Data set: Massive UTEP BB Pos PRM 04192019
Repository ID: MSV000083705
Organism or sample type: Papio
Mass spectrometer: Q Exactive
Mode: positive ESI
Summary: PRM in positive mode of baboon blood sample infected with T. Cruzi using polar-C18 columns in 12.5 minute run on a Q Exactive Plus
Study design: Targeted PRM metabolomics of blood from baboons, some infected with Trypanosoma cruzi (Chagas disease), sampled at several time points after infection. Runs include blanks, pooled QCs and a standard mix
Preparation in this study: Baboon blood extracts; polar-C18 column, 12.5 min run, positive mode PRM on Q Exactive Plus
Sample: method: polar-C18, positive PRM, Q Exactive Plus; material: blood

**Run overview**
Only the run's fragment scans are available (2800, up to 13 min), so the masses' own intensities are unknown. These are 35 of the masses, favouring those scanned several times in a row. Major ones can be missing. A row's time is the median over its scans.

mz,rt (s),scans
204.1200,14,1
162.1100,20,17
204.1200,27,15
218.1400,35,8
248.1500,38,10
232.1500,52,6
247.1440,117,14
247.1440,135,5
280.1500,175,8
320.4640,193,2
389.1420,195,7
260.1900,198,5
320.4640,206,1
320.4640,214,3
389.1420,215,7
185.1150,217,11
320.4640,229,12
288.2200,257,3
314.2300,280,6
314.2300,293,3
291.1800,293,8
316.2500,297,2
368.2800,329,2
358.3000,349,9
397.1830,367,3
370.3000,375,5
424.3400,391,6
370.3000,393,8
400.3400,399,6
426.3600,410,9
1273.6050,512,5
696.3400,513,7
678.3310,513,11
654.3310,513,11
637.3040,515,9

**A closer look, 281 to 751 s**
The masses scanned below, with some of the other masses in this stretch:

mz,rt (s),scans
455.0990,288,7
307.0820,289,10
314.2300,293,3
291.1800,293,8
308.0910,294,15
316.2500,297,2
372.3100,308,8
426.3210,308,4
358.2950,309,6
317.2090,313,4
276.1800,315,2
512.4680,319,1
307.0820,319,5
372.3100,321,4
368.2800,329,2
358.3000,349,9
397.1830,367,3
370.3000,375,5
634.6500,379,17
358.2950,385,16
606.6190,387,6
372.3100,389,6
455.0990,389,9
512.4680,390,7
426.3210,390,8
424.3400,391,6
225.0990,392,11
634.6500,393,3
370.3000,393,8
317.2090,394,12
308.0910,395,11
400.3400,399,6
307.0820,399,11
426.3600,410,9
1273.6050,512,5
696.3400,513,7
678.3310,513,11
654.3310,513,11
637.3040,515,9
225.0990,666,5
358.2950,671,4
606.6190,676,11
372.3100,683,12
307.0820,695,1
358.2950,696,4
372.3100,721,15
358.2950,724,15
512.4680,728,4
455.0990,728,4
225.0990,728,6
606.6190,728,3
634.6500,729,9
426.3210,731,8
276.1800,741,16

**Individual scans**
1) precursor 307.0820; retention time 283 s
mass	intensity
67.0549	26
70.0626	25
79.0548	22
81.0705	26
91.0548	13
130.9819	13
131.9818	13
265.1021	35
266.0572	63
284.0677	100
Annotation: Best ion formula, uncertain: C16H11N4O3+. The call may need more than this one scan.

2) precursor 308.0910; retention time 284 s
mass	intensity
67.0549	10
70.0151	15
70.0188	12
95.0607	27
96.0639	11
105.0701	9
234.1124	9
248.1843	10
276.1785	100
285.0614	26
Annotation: Small ions: 105.0701 C8H9+, 95.0607 C5H7N2+, 67.0549 C5H7+. Formula: undetermined. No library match.

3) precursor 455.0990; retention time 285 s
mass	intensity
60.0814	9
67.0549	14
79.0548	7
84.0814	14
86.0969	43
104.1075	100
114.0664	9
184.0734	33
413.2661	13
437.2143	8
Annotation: Small ions: 104.1075 C5H14NO+, 86.0969 C5H12N+, 84.0814 C5H10N+, 79.0548 C6H7+, 67.0549 C5H7+, 60.0814 C3H10N+. Ranked ion formulas (unconfirmed): C17H20N4O9P+, score 0.09. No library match.

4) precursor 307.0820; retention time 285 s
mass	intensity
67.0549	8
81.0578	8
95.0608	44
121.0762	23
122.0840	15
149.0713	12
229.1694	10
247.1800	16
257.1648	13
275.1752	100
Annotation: Small ions: 95.0608 C5H7N2+, 67.0549 C5H7+. Formula: undetermined. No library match.

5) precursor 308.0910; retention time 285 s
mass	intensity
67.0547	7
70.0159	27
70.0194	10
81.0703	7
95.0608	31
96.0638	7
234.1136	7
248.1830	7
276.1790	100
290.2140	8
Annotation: Small ions: 95.0608 C5H7N2+, 81.0703 C6H9+, 67.0547 C5H7+. Formula: undetermined. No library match.

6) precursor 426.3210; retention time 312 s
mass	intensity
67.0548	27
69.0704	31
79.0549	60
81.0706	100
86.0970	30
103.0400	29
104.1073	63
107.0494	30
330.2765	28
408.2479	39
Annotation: Best ion formula, uncertain: C24H44NO5+.
Peaks: m/z 67.0548 C5H7+ | m/z 69.0704 C5H9+ | m/z 79.0549 C6H7+ | m/z 81.0706 C6H9+ | m/z 86.0970 C5H12N+ | m/z 103.0400 C4H7O3+ | m/z 104.1073 C5H14NO+ | m/z 107.0494 C7H7O+

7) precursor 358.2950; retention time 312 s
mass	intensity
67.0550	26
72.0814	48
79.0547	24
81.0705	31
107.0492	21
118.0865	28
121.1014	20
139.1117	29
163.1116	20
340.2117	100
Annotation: Ion formula C20H40NO4+; adduct and structure open. This scan alone may not settle the call.
Peaks: m/z 67.0550 C5H7+ | m/z 72.0814 C4H10N+ | m/z 79.0547 C6H7+ | m/z 81.0705 C6H9+ | m/z 107.0492 C7H7O+ | m/z 118.0865 C5H12NO2+ | m/z 121.1014 C9H13+ | m/z 139.1117 C9H15O+ | m/z 163.1116 C11H15O+

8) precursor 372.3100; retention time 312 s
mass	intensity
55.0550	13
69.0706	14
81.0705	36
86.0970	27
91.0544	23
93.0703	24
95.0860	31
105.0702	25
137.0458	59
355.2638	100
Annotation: Ion formula C21H42NO4+; adduct and structure open. This scan alone may not settle the call.
Peaks: m/z 55.0550 C4H7+ | m/z 69.0706 C5H9+ | m/z 81.0705 C6H9+ | m/z 91.0544 C7H7+ | m/z 93.0703 C7H9+ | m/z 95.0860 C7H11+ | m/z 105.0702 C8H9+

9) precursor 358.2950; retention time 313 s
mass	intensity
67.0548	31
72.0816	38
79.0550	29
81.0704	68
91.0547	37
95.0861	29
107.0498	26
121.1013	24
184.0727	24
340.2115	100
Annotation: Ion formula C20H40NO4+; adduct and structure open. This scan alone may not settle the call.
Peaks: m/z 67.0548 C5H7+ | m/z 72.0816 C4H10N+ | m/z 79.0550 C6H7+ | m/z 81.0704 C6H9+ | m/z 91.0547 C7H7+ | m/z 95.0861 C7H11+ | m/z 107.0498 C7H7O+ | m/z 121.1013 C9H13+

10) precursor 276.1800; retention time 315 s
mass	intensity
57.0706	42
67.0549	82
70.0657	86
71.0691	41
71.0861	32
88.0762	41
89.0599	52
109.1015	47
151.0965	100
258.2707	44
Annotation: Ion formula C13H26NO5+; adduct and structure open. This scan alone may not settle the call.
Peaks: m/z 57.0706 C4H9+ | m/z 67.0549 C5H7+ | m/z 70.0657 C4H8N+ | m/z 71.0861 C5H11+ | m/z 88.0762 C4H10NO+ | m/z 89.0599 C4H9O2+ | m/z 109.1015 C8H13+ | m/z 151.0965 C6H15O4+

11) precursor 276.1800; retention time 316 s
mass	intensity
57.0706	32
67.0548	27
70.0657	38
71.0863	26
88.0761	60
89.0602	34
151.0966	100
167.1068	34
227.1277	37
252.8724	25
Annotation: Best ion formula, uncertain: C13H26NO5+.
Peaks: m/z 57.0706 C4H9+ | m/z 67.0548 C5H7+ | m/z 71.0863 C5H11+ | m/z 89.0602 C4H9O2+ | m/z 151.0966 C6H15O4+ | m/z 167.1068 C10H15O2+ | m/z 227.1277 C12H19O4+

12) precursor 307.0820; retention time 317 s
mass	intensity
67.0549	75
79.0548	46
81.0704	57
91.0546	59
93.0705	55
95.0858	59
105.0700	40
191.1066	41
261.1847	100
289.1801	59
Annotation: Small ions: 105.0700 C8H9+, 95.0858 C7H11+, 93.0705 C7H9+, 91.0546 C7H7+, 81.0704 C6H9+, 79.0548 C6H7+, 67.0549 C5H7+. Formula: undetermined. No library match.

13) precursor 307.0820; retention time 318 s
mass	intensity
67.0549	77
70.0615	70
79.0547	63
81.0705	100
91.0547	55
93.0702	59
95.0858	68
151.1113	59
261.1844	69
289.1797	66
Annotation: Best ion formula, uncertain: C15H15O7+. The call may need more than this one scan.
Peaks: m/z 67.0549 C5H7+ | m/z 79.0547 C6H7+ | m/z 81.0705 C6H9+ | m/z 91.0547 C7H7+ | m/z 93.0702 C7H9+ | m/z 95.0858 C7H11+

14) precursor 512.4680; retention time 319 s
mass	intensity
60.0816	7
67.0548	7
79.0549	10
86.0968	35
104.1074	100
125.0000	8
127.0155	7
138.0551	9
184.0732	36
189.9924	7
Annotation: Small ions: 104.1074 C5H14NO+, 86.0968 C5H12N+, 79.0549 C6H7+, 67.0548 C5H7+, 60.0816 C3H10N+. Formula: undetermined. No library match.

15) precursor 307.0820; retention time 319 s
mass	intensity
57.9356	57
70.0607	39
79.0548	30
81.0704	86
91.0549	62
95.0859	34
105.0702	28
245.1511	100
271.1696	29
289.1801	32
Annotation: Best ion formula, uncertain: C15H15O7+. The call may need more than this one scan.
Peaks: m/z 79.0548 C6H7+ | m/z 81.0704 C6H9+ | m/z 91.0549 C7H7+ | m/z 95.0859 C7H11+ | m/z 105.0702 C8H9+

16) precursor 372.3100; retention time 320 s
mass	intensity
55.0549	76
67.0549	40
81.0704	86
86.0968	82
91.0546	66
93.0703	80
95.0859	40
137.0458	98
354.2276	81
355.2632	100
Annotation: Best ion formula, uncertain: C21H42NO4+. This scan alone may not settle the call.
Peaks: m/z 55.0549 C4H7+ | m/z 67.0549 C5H7+ | m/z 81.0704 C6H9+ | m/z 91.0546 C7H7+ | m/z 93.0703 C7H9+ | m/z 95.0859 C7H11+

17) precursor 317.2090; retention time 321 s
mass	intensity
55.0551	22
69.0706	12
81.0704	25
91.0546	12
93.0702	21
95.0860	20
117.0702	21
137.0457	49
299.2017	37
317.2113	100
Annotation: Small ions: 117.0702 C9H9+, 95.0860 C7H11+, 93.0702 C7H9+, 91.0546 C7H7+, 81.0704 C6H9+, 69.0706 C5H9+, 55.0551 C4H7+. Formula: undetermined. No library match.

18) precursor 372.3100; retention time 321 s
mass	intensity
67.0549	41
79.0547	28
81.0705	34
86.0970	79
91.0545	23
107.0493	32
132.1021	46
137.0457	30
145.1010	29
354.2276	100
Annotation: Best ion formula, uncertain: C21H42NO4+. This scan alone may not settle the call.
Peaks: m/z 67.0549 C5H7+ | m/z 79.0547 C6H7+ | m/z 81.0705 C6H9+ | m/z 86.0970 C5H12N+ | m/z 91.0545 C7H7+ | m/z 107.0493 C7H7O+ | m/z 132.1021 C6H14NO2+ | m/z 145.1010 C11H13+

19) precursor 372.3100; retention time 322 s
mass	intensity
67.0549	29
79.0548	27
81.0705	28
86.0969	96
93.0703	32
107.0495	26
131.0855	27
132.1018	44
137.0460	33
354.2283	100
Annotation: Best ion formula, uncertain: C21H42NO4+. This scan alone may not settle the call.
Peaks: m/z 67.0549 C5H7+ | m/z 79.0548 C6H7+ | m/z 81.0705 C6H9+ | m/z 86.0969 C5H12N+ | m/z 93.0703 C7H9+ | m/z 107.0495 C7H7O+ | m/z 131.0855 C10H11+ | m/z 132.1018 C6H14NO2+

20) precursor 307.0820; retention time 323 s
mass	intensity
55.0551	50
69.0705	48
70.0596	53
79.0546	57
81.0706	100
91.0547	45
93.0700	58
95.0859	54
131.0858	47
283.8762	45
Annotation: Small ions: 131.0858 C10H11+, 95.0859 C7H11+, 93.0700 C7H9+, 91.0547 C7H7+, 81.0706 C6H9+, 79.0546 C6H7+, 69.0705 C5H9+, 55.0551 C4H7+. Formula: undetermined. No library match.

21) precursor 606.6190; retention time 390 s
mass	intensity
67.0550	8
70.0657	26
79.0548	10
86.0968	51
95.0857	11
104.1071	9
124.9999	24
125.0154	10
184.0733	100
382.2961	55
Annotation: Small ions: 104.1071 C5H14NO+, 95.0857 C7H11+, 86.0968 C5H12N+, 79.0548 C6H7+, 70.0657 C4H8N+, 67.0550 C5H7+. Formula: undetermined. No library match.

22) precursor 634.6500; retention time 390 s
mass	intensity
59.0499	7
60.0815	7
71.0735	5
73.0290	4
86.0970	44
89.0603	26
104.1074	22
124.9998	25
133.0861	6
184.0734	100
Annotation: Small ions: 104.1074 C5H14NO+, 89.0603 C4H9O2+, 86.0970 C5H12N+, 60.0815 C3H10N+, 59.0499 C3H7O+. Formula: undetermined. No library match.

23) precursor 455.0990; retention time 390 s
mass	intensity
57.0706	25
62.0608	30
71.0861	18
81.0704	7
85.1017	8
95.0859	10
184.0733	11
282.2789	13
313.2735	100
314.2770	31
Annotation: Small ions: 95.0859 C7H11+, 85.1017 C6H13+, 81.0704 C6H9+, 71.0861 C5H11+, 62.0608 C2H8NO+, 57.0706 C4H9+. Formula: undetermined. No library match.

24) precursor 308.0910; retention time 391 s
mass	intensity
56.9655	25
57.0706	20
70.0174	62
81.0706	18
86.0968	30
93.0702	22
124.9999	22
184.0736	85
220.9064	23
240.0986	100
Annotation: Small ions: 93.0702 C7H9+, 86.0968 C5H12N+, 81.0706 C6H9+, 57.0706 C4H9+. Ranked ion formulas (unconfirmed): C10H18N3O6S+, score 0.14. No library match.

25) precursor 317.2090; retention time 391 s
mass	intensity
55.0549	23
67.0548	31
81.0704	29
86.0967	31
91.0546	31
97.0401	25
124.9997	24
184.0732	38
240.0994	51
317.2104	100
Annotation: Small ions: 97.0401 C4H5N2O+, 91.0546 C7H7+, 86.0967 C5H12N+, 81.0704 C6H9+, 67.0548 C5H7+, 55.0549 C4H7+. Formula: undetermined. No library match.

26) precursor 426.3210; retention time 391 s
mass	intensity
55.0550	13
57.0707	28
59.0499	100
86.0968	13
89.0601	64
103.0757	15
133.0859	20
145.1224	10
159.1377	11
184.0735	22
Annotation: Best ion formula, uncertain: C24H44NO5+. This scan alone may not settle the call.
Peaks: m/z 55.0550 C4H7+ | m/z 57.0707 C4H9+ | m/z 59.0499 C3H7O+ | m/z 86.0968 C5H12N+ | m/z 103.0757 C5H11O2+ | m/z 145.1224 C8H17O2+ | m/z 159.1377 C9H19O2+

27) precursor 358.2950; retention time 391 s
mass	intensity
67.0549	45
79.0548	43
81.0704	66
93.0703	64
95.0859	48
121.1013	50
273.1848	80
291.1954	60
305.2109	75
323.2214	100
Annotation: Best ion formula, uncertain: C20H40NO4+. This scan alone may not settle the call.
Peaks: m/z 67.0549 C5H7+ | m/z 79.0548 C6H7+ | m/z 81.0704 C6H9+ | m/z 93.0703 C7H9+ | m/z 95.0859 C7H11+ | m/z 121.1013 C9H13+

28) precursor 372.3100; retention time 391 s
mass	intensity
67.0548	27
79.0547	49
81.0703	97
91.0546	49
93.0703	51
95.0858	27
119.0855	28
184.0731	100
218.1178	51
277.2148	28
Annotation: Small ions: 95.0858 C7H11+, 93.0703 C7H9+, 91.0546 C7H7+, 81.0703 C6H9+, 79.0547 C6H7+, 67.0548 C5H7+. Formula: undetermined. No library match.

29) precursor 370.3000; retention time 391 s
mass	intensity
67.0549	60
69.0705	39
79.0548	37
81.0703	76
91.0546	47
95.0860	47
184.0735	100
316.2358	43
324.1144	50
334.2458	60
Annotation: Small ions: 95.0860 C7H11+, 91.0546 C7H7+, 81.0703 C6H9+, 79.0548 C6H7+, 69.0705 C5H9+, 67.0549 C5H7+. Formula: undetermined. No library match.

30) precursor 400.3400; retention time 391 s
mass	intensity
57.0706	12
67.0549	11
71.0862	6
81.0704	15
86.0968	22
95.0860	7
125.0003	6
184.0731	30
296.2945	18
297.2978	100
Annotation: Small ions: 95.0860 C7H11+, 86.0968 C5H12N+, 81.0704 C6H9+, 71.0862 C5H11+, 67.0549 C5H7+, 57.0706 C4H9+. Formula: undetermined. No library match.

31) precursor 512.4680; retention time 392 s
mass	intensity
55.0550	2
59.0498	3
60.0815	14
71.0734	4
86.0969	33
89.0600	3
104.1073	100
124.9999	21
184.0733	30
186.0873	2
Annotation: Small ions: 104.1073 C5H14NO+, 86.0969 C5H12N+, 60.0815 C3H10N+. Formula: undetermined. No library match.

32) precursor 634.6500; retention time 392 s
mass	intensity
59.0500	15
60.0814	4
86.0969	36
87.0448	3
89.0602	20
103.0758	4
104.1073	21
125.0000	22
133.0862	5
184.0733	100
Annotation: Small ions: 104.1073 C5H14NO+, 89.0602 C4H9O2+, 86.0969 C5H12N+, 59.0500 C3H7O+. Formula: undetermined. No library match.

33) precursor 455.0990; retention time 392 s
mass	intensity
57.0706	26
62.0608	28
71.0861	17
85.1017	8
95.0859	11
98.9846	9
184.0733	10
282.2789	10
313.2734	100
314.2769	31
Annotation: Small ions: 95.0859 C7H11+, 85.1017 C6H13+, 71.0861 C5H11+, 62.0608 C2H8NO+, 57.0706 C4H9+. Formula: undetermined. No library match.

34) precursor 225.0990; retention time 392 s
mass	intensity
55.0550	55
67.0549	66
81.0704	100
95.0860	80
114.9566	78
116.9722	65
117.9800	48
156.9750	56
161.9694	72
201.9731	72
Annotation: Reads as inorganic or metal-containing ion. This scan alone may not settle the call.

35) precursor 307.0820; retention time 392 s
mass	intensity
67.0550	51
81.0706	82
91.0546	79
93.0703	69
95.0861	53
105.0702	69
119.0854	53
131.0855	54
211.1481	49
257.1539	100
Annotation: Best ion formula, uncertain: C15H15O7+. The call may need more than this one scan.
Peaks: m/z 67.0550 C5H7+ | m/z 81.0706 C6H9+ | m/z 91.0546 C7H7+ | m/z 93.0703 C7H9+ | m/z 95.0861 C7H11+ | m/z 105.0702 C8H9+ | m/z 119.0854 C9H11+ | m/z 131.0855 C10H11+

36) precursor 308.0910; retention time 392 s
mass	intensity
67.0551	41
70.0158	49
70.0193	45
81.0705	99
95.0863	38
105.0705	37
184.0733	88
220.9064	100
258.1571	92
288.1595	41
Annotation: Small ions: 105.0705 C8H9+, 95.0863 C7H11+, 81.0705 C6H9+, 67.0551 C5H7+. Formula: undetermined. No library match.

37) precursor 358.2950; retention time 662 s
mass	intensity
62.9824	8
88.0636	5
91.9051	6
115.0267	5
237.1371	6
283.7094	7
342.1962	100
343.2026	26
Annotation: Best ion formula, uncertain: C20H40NO4+. This ion alone may not settle the call.

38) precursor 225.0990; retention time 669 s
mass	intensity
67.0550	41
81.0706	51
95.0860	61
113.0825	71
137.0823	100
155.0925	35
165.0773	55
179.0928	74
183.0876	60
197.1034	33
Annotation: Ion C9H13N4O3+, likely [M+H]+ of C9H12N4O3; structure open. This scan alone may not settle the call.
Peaks: m/z 67.0550 C5H7+ | m/z 81.0706 C6H9+ | m/z 95.0860 C7H11+ | m/z 113.0825 C4H9N4+ | m/z 137.0823 C6H9N4+ loss of C3H4O3 | m/z 155.0925 C6H11N4O+ loss of C3H2O2 | m/z 165.0773 C7H9N4O+ loss of C2H4O2 | m/z 179.0928 C8H11N4O+ loss of CH2O2 | m/z 183.0876 C7H11N4O2+ loss of C2H2O | m/z 197.1034 C8H13N4O2+ loss of CO

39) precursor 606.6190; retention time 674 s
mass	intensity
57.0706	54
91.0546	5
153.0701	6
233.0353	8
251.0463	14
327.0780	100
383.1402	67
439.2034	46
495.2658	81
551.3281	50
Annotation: Small ions: 91.0546 C7H7+, 57.0706 C4H9+. Formula: undetermined. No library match.

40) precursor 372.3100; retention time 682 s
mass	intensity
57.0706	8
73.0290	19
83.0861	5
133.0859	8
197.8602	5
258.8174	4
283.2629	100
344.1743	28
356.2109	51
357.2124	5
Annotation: Best ion formula, uncertain: C21H42NO4+. The call may need more than this one scan.
Peaks: m/z 57.0706 C4H9+ | m/z 73.0290 C3H5O2+ | m/z 83.0861 C6H11+ | m/z 283.2629 C18H35O2+ loss of C3H7NO2

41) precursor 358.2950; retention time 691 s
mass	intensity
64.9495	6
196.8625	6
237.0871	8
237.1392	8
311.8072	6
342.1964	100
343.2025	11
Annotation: Best ion formula, uncertain: C20H40NO4+. This ion alone may not settle the call.

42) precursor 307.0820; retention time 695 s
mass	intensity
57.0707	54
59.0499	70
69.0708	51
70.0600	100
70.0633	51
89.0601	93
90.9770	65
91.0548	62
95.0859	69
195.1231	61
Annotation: Best ion formula, uncertain: C16H11N4O3+. The call may need more than this one scan.

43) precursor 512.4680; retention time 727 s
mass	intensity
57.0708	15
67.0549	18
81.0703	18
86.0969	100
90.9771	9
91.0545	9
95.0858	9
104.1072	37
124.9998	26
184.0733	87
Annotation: Small ions: 104.1072 C5H14NO+, 95.0858 C7H11+, 91.0545 C7H7+, 86.0969 C5H12N+, 81.0703 C6H9+, 67.0549 C5H7+, 57.0708 C4H9+. Formula: undetermined. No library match.

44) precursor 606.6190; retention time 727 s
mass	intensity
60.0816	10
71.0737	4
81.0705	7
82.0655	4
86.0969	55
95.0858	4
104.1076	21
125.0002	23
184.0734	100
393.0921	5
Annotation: Small ions: 104.1076 C5H14NO+, 86.0969 C5H12N+, 81.0705 C6H9+, 60.0816 C3H10N+. Formula: undetermined. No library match.

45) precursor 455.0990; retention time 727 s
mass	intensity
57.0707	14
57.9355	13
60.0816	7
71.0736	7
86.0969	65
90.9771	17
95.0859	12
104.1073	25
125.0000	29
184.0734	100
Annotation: Reads as inorganic or metal-containing ion. This scan alone may not settle the call.

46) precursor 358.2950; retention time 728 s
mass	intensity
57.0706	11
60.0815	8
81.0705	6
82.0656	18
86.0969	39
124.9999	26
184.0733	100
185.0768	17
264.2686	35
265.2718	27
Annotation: Small ions: 86.0969 C5H12N+, 82.0656 C5H8N+, 81.0705 C6H9+, 60.0815 C3H10N+, 57.0706 C4H9+. Formula: undetermined. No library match.

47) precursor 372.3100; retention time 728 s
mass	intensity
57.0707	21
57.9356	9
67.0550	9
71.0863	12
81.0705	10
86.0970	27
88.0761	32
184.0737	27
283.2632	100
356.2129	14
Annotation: Best ion formula, uncertain: C21H42NO4+. This scan alone may not settle the call.
Peaks: m/z 57.0707 C4H9+ | m/z 67.0550 C5H7+ | m/z 71.0863 C5H11+ | m/z 81.0705 C6H9+ | m/z 86.0970 C5H12N+ | m/z 88.0761 C4H10NO+ | m/z 283.2632 C18H35O2+ loss of C3H7NO2

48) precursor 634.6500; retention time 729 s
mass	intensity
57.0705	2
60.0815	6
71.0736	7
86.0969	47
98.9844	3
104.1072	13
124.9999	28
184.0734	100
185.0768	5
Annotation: Reads as inorganic or metal-containing ion. This scan alone may not settle the call.

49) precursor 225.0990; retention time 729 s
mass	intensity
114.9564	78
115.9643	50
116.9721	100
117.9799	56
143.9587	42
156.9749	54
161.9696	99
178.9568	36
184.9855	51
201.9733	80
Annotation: Reads as inorganic or metal-containing ion.

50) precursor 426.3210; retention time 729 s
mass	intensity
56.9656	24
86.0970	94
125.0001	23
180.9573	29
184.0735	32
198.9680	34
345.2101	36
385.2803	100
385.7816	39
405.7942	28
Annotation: Small ions: 86.0970 C5H12N+. Formula: undetermined. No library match.

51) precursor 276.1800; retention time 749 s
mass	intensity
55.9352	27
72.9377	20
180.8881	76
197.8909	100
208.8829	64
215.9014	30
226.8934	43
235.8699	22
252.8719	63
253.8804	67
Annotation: Reads as inorganic or metal-containing ion.

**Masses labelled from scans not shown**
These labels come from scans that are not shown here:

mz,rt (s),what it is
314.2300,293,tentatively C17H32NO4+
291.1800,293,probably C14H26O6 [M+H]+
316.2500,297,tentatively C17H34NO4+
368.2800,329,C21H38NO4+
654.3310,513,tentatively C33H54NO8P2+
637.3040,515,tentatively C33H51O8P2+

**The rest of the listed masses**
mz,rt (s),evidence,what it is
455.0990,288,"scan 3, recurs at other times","no label (perhaps background, or a peak's tail)"
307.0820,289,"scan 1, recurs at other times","tentatively C16H11N4O3+ (perhaps background, or a peak's tail)"
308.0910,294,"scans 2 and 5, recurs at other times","no label (perhaps background, or a peak's tail)"
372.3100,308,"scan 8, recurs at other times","probably C21H42NO4+ (perhaps background, or a peak's tail)"
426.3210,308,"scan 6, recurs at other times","tentatively C24H44NO5+ (perhaps background, or a peak's tail)"
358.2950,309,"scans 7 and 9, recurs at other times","probably C20H40NO4+ (perhaps background, or a peak's tail)"
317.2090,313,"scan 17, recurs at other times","no label (perhaps background, or a peak's tail)"
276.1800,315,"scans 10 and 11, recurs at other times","probably C13H26NO5+ (perhaps background, or a peak's tail)"
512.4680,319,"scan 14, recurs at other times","no label (perhaps background, or a peak's tail)"
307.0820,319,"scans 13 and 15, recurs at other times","tentatively C15H15O7+ (perhaps background, or a peak's tail)"
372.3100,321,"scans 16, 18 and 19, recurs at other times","tentatively C21H42NO4+ (perhaps background, or a peak's tail)"
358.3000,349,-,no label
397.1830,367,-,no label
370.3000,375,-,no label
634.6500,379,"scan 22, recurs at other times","no label (perhaps background, or a peak's tail)"
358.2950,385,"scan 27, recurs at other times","tentatively C20H40NO4+ (perhaps background, or a peak's tail)"
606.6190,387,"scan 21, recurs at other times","no label (perhaps background, or a peak's tail)"
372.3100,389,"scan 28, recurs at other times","no label (perhaps background, or a peak's tail)"
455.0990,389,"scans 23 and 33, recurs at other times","no label (perhaps background, or a peak's tail)"
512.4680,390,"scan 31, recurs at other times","no label (perhaps background, or a peak's tail)"
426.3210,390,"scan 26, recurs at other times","tentatively C24H44NO5+ (perhaps background, or a peak's tail)"
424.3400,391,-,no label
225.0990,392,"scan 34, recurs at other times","probably an inorganic or metal-containing ion (perhaps background, or a peak's tail)"
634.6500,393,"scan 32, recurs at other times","no label (perhaps background, or a peak's tail)"
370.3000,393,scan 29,no label
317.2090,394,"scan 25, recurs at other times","no label (perhaps background, or a peak's tail)"
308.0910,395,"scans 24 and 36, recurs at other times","no label (perhaps background, or a peak's tail)"
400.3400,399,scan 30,no label
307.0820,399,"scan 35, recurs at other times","tentatively C15H15O7+ (perhaps background, or a peak's tail)"
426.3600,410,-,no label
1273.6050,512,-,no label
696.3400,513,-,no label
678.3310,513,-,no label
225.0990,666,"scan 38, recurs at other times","probably C9H12N4O3 [M+H]+ (perhaps background, or a peak's tail)"
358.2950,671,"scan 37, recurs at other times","tentatively C20H40NO4+ (perhaps background, or a peak's tail)"
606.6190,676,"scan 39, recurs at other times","no label (perhaps background, or a peak's tail)"
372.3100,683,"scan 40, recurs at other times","tentatively C21H42NO4+ (perhaps background, or a peak's tail)"
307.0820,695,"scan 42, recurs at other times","tentatively C16H11N4O3+ (perhaps background, or a peak's tail)"
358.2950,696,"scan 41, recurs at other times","tentatively C20H40NO4+ (perhaps background, or a peak's tail)"
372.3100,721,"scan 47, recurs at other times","tentatively C21H42NO4+ (perhaps background, or a peak's tail)"
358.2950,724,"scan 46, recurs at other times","no label (perhaps background, or a peak's tail)"
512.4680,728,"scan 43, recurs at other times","no label (perhaps background, or a peak's tail)"
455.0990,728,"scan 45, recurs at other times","probably an inorganic or metal-containing ion (perhaps background, or a peak's tail)"
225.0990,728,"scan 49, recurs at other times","probably an inorganic or metal-containing ion (perhaps background, or a peak's tail)"
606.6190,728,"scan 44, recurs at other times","no label (perhaps background, or a peak's tail)"
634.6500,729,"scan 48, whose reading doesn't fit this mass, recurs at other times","no label (perhaps background, or a peak's tail)"
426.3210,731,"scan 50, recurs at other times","no label (perhaps background, or a peak's tail)"
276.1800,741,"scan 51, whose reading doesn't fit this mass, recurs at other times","no label (perhaps background, or a peak's tail)"